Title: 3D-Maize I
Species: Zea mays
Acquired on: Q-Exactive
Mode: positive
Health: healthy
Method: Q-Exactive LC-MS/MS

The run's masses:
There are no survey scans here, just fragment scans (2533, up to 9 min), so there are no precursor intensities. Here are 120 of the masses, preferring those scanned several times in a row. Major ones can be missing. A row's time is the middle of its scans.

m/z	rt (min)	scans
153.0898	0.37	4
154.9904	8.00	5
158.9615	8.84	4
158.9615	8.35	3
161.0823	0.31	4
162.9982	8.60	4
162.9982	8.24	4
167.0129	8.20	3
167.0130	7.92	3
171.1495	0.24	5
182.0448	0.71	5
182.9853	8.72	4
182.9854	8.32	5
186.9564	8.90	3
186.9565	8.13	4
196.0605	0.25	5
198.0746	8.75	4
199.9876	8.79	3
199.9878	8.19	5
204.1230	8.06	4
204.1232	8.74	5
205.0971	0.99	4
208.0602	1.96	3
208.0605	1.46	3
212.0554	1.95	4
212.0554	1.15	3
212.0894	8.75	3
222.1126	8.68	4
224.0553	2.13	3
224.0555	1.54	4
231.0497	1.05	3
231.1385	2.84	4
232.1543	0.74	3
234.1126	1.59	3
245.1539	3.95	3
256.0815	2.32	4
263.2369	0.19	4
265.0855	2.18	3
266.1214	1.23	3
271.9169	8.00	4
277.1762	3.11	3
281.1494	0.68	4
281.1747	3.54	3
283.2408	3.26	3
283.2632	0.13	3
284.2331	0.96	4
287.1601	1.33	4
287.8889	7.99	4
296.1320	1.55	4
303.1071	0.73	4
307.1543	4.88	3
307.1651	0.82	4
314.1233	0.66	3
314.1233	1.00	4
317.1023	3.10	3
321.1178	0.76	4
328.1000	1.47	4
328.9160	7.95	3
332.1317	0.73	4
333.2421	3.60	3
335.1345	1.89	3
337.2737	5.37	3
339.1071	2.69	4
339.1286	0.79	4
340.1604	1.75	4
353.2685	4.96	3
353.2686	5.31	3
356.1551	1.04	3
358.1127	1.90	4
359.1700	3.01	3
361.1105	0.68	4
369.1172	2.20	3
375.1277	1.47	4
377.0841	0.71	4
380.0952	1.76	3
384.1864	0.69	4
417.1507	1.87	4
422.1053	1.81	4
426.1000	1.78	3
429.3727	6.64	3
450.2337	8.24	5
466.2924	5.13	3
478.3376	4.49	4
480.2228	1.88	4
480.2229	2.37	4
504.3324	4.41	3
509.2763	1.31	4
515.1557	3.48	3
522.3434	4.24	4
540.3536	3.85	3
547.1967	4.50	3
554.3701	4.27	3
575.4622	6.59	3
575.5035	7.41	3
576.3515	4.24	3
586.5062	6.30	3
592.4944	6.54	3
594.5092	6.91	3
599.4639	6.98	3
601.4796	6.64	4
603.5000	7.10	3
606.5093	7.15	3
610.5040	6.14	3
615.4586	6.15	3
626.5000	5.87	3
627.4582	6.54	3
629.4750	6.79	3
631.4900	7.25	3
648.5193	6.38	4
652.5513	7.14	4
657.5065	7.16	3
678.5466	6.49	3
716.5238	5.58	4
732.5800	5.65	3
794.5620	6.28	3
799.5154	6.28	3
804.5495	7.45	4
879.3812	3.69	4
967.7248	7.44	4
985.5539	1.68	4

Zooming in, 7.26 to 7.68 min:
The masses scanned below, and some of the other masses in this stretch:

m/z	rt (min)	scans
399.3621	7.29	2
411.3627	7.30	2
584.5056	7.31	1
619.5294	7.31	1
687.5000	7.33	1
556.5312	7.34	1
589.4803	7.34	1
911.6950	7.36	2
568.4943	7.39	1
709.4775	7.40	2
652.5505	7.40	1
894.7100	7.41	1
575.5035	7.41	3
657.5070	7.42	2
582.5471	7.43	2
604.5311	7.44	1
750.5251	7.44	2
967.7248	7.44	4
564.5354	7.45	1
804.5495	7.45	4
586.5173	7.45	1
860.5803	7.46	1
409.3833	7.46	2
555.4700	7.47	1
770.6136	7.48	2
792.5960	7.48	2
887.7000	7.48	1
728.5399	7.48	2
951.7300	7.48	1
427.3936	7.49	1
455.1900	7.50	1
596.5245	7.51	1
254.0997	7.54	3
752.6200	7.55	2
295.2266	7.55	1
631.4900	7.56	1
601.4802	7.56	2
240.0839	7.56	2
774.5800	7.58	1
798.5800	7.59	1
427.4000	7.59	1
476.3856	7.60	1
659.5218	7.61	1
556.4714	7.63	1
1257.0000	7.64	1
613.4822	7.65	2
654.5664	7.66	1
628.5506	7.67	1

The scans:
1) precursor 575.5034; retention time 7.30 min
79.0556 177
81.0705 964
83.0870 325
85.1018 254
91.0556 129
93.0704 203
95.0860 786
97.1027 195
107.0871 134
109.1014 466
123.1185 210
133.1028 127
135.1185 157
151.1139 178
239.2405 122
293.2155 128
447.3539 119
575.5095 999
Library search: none. Ranked ion formulas (unconfirmed): C37H67O4+ 0.26. Small ions: 109.1014 C8H13+, 95.0860 C7H11+, 93.0704 C7H9+, 85.1018 C6H13+, 81.0705 C6H9+.

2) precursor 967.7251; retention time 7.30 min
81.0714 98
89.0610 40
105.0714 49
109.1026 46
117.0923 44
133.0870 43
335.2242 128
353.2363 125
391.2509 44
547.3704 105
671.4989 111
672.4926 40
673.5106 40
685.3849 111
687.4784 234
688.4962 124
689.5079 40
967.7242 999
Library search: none. Formula: undetermined. Small ions: 133.0870 C6H13O3+. Commonly read as 133.0870 (polyethylene glycol unit), though other structures fit.

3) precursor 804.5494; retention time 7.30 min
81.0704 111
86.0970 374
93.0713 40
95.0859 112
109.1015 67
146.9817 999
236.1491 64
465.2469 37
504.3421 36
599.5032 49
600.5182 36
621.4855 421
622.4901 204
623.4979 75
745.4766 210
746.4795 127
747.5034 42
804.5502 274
Tentatively the lipid PC 36:4 (C44H80NO8P, [M+Na]+). (p = 0.59).
Fragment ions:
- m/z 804.5502 C44H80NNaO8P+ (precursor)
- m/z 745.4766 C41H71NaO8P+ loss of C3H9N
- m/z 236.1491 C10H22NO5+
- m/z 146.9817 C2H5NaO4P+
- m/z 109.1015 C8H13+
- m/z 95.0859 C7H11+
- m/z 86.0970 C5H12N+
- m/z 81.0704 C6H9+

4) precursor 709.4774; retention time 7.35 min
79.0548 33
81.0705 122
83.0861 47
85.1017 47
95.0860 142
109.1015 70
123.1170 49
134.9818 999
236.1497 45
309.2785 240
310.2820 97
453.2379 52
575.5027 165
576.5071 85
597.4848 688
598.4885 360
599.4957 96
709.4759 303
C38H71NaO8P+; most likely C38H71O8P as [M+Na]+. No structure assigned. (p = 0.97). Class: Glycerophospholipids.
Fragment ions:
- m/z 709.4759 C38H71NaO8P+ (precursor)
- m/z 453.2379 C22H39NaO6P+
- m/z 134.9818 CH5NaO4P+
- m/z 123.1170 C9H15+
- m/z 109.1015 C8H13+
- m/z 95.0860 C7H11+
- m/z 85.1017 C6H13+
- m/z 83.0861 C6H11+
- m/z 81.0705 C6H9+
Possible structures for C38H71O8P [M+Na]+ (probability):
- CCCCCC=CCC=CCCCCCCCC(=O)OC(COC(=O)CCCCCCCCCCCCCCC)COP(=O)(O)OC: 0.21
- CCCC=CCC=CCCCCCCCC(=O)OC(COC(=O)CCCCCCCCCCCCCCCCC)COP(=O)(O)OC: 0.04
- CCCCCC=CCC=CCCCCCCCCCC(=O)OC(COC(=O)CCCCCCCCCCCCC)COP(=O)(O)OC: 0.03
- CCCCCCC=CCC=CCCCCCCCC(=O)OC(COC(=O)CCCCCCCCCCCCCC)COP(=O)(O)OC: 0.03
- not listed: 0.69

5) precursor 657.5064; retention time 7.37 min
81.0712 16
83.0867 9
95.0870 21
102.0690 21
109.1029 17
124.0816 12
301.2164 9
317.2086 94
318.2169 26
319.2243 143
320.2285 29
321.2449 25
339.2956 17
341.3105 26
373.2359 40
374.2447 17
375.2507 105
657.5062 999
Best ion formula, uncertain: C39H70NaO6+.
Fragment ions:
- m/z 657.5062 C39H70NaO6+ (precursor)
- m/z 375.2507 C21H36NaO4+
- m/z 374.2447 C21H35NaO4+•
- m/z 373.2359 C21H34NaO4+
- m/z 319.2243 C18H32NaO3+
- m/z 317.2086 C18H30NaO3+
- m/z 301.2164 C20H29O2+
- m/z 83.0867 C6H11+

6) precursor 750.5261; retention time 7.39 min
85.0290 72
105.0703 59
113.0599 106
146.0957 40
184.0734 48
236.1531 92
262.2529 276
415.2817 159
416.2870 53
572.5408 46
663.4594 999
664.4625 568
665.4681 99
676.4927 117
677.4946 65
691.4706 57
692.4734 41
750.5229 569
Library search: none. Formula: undetermined. Small ions: 113.0599 C6H9O2+, 105.0703 C8H9+, 85.0290 C4H5O2+.

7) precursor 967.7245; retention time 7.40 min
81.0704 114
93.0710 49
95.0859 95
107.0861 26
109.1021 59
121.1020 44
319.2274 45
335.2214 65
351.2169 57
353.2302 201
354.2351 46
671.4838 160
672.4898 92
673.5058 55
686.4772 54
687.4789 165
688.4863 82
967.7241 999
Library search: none. Formula: undetermined. Small ions: 121.1020 C9H13+, 109.1021 C8H13+, 107.0861 C8H11+, 95.0859 C7H11+, 93.0710 C7H9+, 81.0704 C6H9+.

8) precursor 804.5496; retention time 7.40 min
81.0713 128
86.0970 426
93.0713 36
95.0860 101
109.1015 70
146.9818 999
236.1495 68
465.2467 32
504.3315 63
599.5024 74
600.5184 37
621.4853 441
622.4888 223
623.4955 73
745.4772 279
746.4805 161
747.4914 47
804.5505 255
Tentatively the lipid PC 36:4 (C44H80NO8P, [M+Na]+). (p = 0.59).
Fragment ions:
- m/z 804.5505 C44H80NNaO8P+ (precursor)
- m/z 747.4914 C41H73NaO8P+ loss of C3H7N
- m/z 745.4772 C41H71NaO8P+ loss of C3H9N
- m/z 236.1495 C10H22NO5+
- m/z 146.9818 C2H5NaO4P+
- m/z 109.1015 C8H13+
- m/z 95.0860 C7H11+
- m/z 86.0970 C5H12N+

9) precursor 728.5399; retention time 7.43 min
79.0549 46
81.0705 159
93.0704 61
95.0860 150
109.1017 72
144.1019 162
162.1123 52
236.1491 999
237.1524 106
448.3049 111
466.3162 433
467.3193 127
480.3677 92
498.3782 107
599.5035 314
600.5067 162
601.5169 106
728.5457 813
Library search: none. Formula: undetermined. Small ions: 109.1017 C8H13+, 95.0860 C7H11+, 93.0704 C7H9+, 81.0705 C6H9+.

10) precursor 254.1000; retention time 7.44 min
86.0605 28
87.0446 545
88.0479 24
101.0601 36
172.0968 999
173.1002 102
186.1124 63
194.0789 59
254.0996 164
[M+Na]+ of C10H17NO5; best candidate, uncertain: 2-[acetyl(2-acetyloxyethyl)amino]ethyl acetate, CC(=O)OCCN(CCOC(C)=O)C(C)=O. (p = 0.65).
Fragment ions:
- m/z 254.0996 C10H17NNaO5+ (precursor)
- m/z 194.0789 C8H13NNaO3+ loss of C2H4O2
- m/z 186.1124 C9H16NO3+ loss of CHNaO2
- m/z 172.0968 C8H14NO3+ loss of C2H3NaO2
- m/z 87.0446 C4H7O2+ loss of C6H10NNaO3
Possible structures for C10H17NO5 [M+Na]+ (probability):
- 2-[acetyl(2-acetyloxyethyl)amino]ethyl acetate, CC(=O)OCCN(CCOC(C)=O)C(C)=O: 0.65
- not listed: 0.35

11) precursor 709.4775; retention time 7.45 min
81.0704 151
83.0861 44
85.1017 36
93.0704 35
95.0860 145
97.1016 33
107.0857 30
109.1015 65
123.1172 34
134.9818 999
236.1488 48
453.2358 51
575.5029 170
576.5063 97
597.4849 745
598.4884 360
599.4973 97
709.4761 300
C38H71NaO8P+; most likely C38H71O8P as [M+Na]+. No structure assigned. (p = 0.98).
Fragment ions:
- m/z 709.4761 C38H71NaO8P+ (precursor)
- m/z 134.9818 CH5NaO4P+
- m/z 109.1015 C8H13+
- m/z 95.0860 C7H11+
- m/z 83.0861 C6H11+
- m/z 81.0704 C6H9+
Possible structures for C38H71O8P [M+Na]+ (probability):
- CCCCCC=CCC=CCCCCCCCC(=O)OC(COC(=O)CCCCCCCCCCCCCCC)COP(=O)(O)OC: 0.21
- CCCC=CCC=CCCCCCCCC(=O)OC(COC(=O)CCCCCCCCCCCCCCCCC)COP(=O)(O)OC: 0.04
- CCCCCC=CCC=CCCCCCCCCCC(=O)OC(COC(=O)CCCCCCCCCCCCC)COP(=O)(O)OC: 0.03
- CCCCCCC=CCC=CCCCCCCCC(=O)OC(COC(=O)CCCCCCCCCCCCCC)COP(=O)(O)OC: 0.03
- not listed: 0.69

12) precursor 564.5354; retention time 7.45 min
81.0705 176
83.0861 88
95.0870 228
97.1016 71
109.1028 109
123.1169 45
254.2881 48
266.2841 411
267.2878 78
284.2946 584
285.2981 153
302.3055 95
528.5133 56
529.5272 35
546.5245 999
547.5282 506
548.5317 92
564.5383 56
Tentatively the lipid Cer 36:2;O2 (C36H69NO3, [M+H]+). (p = 0.60).
Fragment ions:
- m/z 564.5383 C36H70NO3+ (precursor)
- m/z 546.5245 C36H68NO2+ loss of H2O
- m/z 528.5133 C36H66NO+ loss of 2 H2O
- m/z 302.3055 C18H40NO2+
- m/z 284.2946 C18H38NO+
- m/z 266.2841 C18H36N+
- m/z 123.1169 C9H15+
- m/z 97.1016 C7H13+
- m/z 83.0861 C6H11+
- m/z 81.0705 C6H9+

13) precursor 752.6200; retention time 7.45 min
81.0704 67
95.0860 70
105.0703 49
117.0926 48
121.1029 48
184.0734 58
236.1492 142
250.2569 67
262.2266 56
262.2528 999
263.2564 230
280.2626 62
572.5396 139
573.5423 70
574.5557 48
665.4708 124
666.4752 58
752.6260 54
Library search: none. Formula: undetermined. Small ions: 95.0860 C7H11+, 81.0704 C6H9+.

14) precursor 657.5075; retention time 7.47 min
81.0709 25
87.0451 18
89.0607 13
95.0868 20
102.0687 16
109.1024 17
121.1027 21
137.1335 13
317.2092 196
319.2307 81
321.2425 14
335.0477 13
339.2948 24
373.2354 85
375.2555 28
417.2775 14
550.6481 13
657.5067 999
Best ion formula, uncertain: C39H70NaO6+.
Fragment ions:
- m/z 657.5067 C39H70NaO6+ (precursor)
- m/z 375.2555 C23H35O4+
- m/z 373.2354 C21H34NaO4+
- m/z 317.2092 C18H30NaO3+
- m/z 137.1335 C10H17+
- m/z 109.1024 C8H13+
- m/z 87.0451 C4H7O2+
- m/z 81.0709 C6H9+

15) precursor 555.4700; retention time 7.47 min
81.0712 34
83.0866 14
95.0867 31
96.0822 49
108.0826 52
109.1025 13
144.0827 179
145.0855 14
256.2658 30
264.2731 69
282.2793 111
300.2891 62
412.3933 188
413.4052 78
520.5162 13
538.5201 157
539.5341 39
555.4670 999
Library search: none. Formula: undetermined. Small ions: 83.0866 C6H11+.

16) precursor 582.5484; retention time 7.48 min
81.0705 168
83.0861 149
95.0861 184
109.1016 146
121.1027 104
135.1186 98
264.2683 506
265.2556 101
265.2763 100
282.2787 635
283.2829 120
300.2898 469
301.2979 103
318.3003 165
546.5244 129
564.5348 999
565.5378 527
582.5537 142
Tentatively the lipid Cer 36:1;O3 (C36H71NO4, [M+H]+). (p = 0.53).
Fragment ions:
- m/z 582.5537 C36H72NO4+ (precursor)
- m/z 564.5348 C36H70NO3+ loss of H2O
- m/z 546.5244 C36H68NO2+ loss of 2 H2O
- m/z 318.3003 C18H40NO3+
- m/z 300.2898 C18H38NO2+
- m/z 282.2787 C18H36NO+
- m/z 264.2683 C18H34N+
- m/z 109.1016 C8H13+
- m/z 95.0861 C7H11+
- m/z 83.0861 C6H11+
- m/z 81.0705 C6H9+

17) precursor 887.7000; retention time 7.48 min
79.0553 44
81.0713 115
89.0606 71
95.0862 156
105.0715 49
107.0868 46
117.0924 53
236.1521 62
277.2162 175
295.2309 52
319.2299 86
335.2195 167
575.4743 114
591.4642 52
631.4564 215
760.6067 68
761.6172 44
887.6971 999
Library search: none. Formula: undetermined. Small ions: 95.0862 C7H11+, 89.0606 C4H9O2+. Commonly read as 89.0606 (polyethylene glycol unit), though other structures fit.

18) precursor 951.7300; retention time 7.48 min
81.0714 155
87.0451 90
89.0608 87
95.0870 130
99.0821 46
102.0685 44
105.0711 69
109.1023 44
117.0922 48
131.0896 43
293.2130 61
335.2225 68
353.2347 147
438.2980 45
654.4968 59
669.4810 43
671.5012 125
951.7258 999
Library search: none. Formula: undetermined. Small ions: 89.0608 C4H9O2+, 87.0451 C4H7O2+. Commonly read as 89.0608 (polyethylene glycol unit), though other structures fit.

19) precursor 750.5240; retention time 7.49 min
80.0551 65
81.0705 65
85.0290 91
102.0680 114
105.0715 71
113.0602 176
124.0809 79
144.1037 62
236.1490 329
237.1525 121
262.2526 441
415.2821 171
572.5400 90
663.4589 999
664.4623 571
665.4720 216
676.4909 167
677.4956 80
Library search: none. Formula: undetermined. Small ions: 113.0602 C6H9O2+, 85.0290 C4H5O2+, 81.0705 C6H9+.

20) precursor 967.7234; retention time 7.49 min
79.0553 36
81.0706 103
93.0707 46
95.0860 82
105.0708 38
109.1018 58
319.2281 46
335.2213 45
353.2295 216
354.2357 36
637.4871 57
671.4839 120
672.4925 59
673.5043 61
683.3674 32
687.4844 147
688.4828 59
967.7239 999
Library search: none. Formula: undetermined. Small ions: 109.1018 C8H13+, 105.0708 C8H9+, 95.0860 C7H11+, 93.0707 C7H9+, 81.0706 C6H9+, 79.0553 C6H7+.

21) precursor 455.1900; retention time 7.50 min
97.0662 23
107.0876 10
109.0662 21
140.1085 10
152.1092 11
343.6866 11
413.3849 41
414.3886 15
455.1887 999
Best ion formula, uncertain: C20H32NaO10+. This ion alone may not settle the call.

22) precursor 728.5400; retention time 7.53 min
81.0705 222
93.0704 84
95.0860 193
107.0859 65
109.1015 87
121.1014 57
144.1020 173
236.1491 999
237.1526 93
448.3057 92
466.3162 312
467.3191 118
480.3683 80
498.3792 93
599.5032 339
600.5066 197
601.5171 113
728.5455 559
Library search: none. Formula: undetermined. Small ions: 121.1014 C9H13+, 109.1015 C8H13+, 107.0859 C8H11+, 95.0860 C7H11+, 93.0704 C7H9+, 81.0705 C6H9+.

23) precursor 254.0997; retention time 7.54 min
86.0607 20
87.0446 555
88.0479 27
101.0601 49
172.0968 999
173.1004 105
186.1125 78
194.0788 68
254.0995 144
[M+Na]+ of C10H17NO5; best candidate, uncertain: 2-[acetyl(2-acetyloxyethyl)amino]ethyl acetate, CC(=O)OCCN(CCOC(C)=O)C(C)=O. (p = 0.65). Class: Carboxylic acids and derivatives.
Fragment ions:
- m/z 254.0995 C10H17NNaO5+ (precursor)
- m/z 194.0788 C8H13NNaO3+ loss of C2H4O2
- m/z 186.1125 C9H16NO3+ loss of CHNaO2
- m/z 172.0968 C8H14NO3+ loss of C2H3NaO2
- m/z 101.0601 C5H9O2+ loss of C5H8NNaO3
- m/z 87.0446 C4H7O2+ loss of C6H10NNaO3
Possible structures for C10H17NO5 [M+Na]+ (probability):
- 2-[acetyl(2-acetyloxyethyl)amino]ethyl acetate, CC(=O)OCCN(CCOC(C)=O)C(C)=O: 0.65
- not listed: 0.35

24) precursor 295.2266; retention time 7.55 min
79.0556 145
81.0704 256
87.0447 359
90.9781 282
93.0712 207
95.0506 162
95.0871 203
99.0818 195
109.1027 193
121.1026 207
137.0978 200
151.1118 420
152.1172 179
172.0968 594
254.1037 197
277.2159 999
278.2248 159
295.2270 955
Ion formula C18H31O3+; adduct and structure open.

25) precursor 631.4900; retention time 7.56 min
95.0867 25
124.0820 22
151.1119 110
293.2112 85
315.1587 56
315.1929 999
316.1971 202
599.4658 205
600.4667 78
Best ion formula, uncertain: C37H68NaO6+.
Fragment ions:
- m/z 599.4658 C36H64NaO5+ loss of CH4O
- m/z 315.1929 C18H28NaO3+
- m/z 293.2112 C18H29O3+
- m/z 151.1119 C10H15O+

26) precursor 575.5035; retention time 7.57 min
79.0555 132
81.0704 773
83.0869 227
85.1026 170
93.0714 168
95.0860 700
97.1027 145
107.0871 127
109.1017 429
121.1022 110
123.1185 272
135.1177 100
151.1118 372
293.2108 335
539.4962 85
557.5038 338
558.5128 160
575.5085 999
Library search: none. Ranked ion formulas (unconfirmed): C37H67O4+ 0.64. If right, neutral C37H66O4, [M+H]+. Assuming C37H67O4+: assigned product ions: 293.2108 C18H29O3+, 151.1118 C10H15O+, 135.1177 C10H15+, 121.1022 C9H13+, 109.1017 C8H13+, 95.0860 C7H11+, 81.0704 C6H9+.

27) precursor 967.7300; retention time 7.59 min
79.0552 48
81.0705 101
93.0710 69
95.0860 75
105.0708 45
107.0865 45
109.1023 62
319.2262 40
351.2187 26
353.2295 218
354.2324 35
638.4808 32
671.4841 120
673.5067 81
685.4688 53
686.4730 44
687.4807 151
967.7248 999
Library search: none. Formula: undetermined. Small ions: 109.1023 C8H13+, 107.0865 C8H11+, 105.0708 C8H9+, 95.0860 C7H11+, 93.0710 C7H9+, 81.0705 C6H9+, 79.0552 C6H7+.

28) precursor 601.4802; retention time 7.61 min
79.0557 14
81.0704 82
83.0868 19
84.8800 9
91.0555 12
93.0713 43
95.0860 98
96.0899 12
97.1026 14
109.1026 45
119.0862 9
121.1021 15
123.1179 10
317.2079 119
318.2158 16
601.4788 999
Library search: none. Formula: undetermined. Small ions: 123.1179 C9H15+, 121.1021 C9H13+, 119.0862 C9H11+, 95.0860 C7H11+, 81.0704 C6H9+.

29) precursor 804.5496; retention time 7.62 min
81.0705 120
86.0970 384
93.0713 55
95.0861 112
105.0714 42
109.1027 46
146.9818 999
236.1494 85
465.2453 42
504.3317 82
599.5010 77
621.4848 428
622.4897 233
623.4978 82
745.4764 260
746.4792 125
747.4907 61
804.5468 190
Tentatively the lipid PC 36:4 (C44H80NO8P, [M+Na]+). (p = 0.59).
Fragment ions:
- m/z 804.5468 C44H80NNaO8P+ (precursor)
- m/z 745.4764 C41H71NaO8P+ loss of C3H9N
- m/z 599.5010 C37H68NaO4+
- m/z 236.1494 C10H22NO5+
- m/z 146.9818 C2H5NaO4P+
- m/z 95.0861 C7H11+
- m/z 86.0970 C5H12N+
- m/z 81.0705 C6H9+

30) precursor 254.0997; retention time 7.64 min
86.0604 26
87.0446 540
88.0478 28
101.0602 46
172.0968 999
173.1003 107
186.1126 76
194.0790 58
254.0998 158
[M+Na]+ of C10H17NO5; best candidate, uncertain: 2-[acetyl(2-acetyloxyethyl)amino]ethyl acetate, CC(=O)OCCN(CCOC(C)=O)C(C)=O. (p = 0.65). Class: Carboxylic acids and derivatives.
Fragment ions:
- m/z 254.0998 C10H17NNaO5+ (precursor)
- m/z 194.0790 C8H13NNaO3+ loss of C2H4O2
- m/z 186.1126 C9H16NO3+ loss of CHNaO2
- m/z 172.0968 C8H14NO3+ loss of C2H3NaO2
- m/z 101.0602 C5H9O2+ loss of C5H8NNaO3
- m/z 87.0446 C4H7O2+ loss of C6H10NNaO3
Possible structures for C10H17NO5 [M+Na]+ (probability):
- 2-[acetyl(2-acetyloxyethyl)amino]ethyl acetate, CC(=O)OCCN(CCOC(C)=O)C(C)=O: 0.65
- not listed: 0.35

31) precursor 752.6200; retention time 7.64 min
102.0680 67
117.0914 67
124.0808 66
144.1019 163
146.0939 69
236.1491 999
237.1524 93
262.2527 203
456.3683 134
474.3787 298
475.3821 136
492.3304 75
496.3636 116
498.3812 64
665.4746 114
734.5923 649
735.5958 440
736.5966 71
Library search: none. Formula: undetermined. Neutral losses: NH3 to 735.5958. Small ions: 117.0914 C6H13O2+.

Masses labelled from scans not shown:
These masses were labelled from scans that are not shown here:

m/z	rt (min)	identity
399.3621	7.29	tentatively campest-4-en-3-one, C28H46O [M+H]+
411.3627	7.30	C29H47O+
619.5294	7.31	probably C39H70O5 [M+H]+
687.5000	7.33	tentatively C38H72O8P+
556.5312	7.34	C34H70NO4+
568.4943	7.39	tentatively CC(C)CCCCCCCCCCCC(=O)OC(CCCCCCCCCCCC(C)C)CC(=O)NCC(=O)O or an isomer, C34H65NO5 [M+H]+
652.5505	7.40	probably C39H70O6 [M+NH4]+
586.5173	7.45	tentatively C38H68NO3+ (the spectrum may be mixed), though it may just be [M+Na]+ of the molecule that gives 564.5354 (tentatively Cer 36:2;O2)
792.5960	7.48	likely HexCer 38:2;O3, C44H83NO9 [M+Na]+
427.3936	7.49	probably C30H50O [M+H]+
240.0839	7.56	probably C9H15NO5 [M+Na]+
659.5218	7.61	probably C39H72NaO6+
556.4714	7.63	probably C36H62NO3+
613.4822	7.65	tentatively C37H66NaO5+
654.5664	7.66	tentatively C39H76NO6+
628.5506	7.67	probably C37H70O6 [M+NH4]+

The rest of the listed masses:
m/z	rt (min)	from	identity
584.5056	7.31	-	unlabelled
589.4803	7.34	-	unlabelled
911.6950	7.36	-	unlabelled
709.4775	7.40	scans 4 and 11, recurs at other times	probably C38H71O8P [M+Na]+ (perhaps background, or a peak's tail)
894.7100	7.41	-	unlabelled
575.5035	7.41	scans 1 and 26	unlabelled
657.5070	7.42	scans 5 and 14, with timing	probably [M+Na]+ of the molecule that gives 652.5505 (C39H70O6)
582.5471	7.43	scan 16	tentatively Cer 36:1;O3, C36H71NO4 [M+H]+
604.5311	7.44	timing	probably [M+Na]+ of the molecule that gives 582.5471 (tentatively Cer 36:1;O3)
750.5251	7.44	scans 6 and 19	unlabelled
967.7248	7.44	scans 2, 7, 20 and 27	unlabelled
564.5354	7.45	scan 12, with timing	tentatively Cer 36:2;O2, C36H69NO3 [M+H]+, though it may just be [M+H-H2O]+ of the molecule that gives 582.5471 (tentatively Cer 36:1;O3)
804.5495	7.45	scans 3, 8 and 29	tentatively PC 36:4, C44H80NO8P [M+Na]+
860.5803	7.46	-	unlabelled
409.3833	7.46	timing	probably [M+H-H2O]+ of the molecule that gives 427.3936 (C30H50O)
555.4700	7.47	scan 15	unlabelled
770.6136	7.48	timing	probably [M+H]+ of the molecule that gives 792.5960 (likely HexCer 38:2;O3)
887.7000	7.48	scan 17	unlabelled
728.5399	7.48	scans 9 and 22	unlabelled
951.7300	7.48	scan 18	unlabelled
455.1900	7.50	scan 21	tentatively C20H32NaO10+
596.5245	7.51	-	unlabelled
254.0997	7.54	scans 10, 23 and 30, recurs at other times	tentatively 2-[acetyl(2-acetyloxyethyl)amino]ethyl acetate, C10H17NO5 [M+Na]+, usually a lab contaminant (perhaps background, or a peak's tail)
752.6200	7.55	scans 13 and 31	unlabelled
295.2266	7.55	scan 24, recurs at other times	probably C18H31O3+ (perhaps background, or a peak's tail)
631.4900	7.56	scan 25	tentatively C37H68NaO6+
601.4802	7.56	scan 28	unlabelled
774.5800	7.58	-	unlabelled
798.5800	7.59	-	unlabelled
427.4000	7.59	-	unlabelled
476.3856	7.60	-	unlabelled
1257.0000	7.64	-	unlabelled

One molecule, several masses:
- At 7.40 min, 2 masses probably come from one molecule, C39H70O6: 652.5505 [M+NH4]+ and 657.5070 [M+Na]+.
- At 7.43 min, 2 masses probably come from one molecule, tentatively Cer 36:1;O3 (C36H71NO4): 582.5471 [M+H]+ and 604.5311 [M+Na]+.
- At 7.48 min, 2 masses probably come from one molecule, likely HexCer 38:2;O3 (C44H83NO9): 792.5960 [M+Na]+ and 770.6136 [M+H]+.
- At 7.49 min, 2 masses probably come from one molecule, C30H50O: 427.3936 [M+H]+ and 409.3833 [M+H-H2O]+.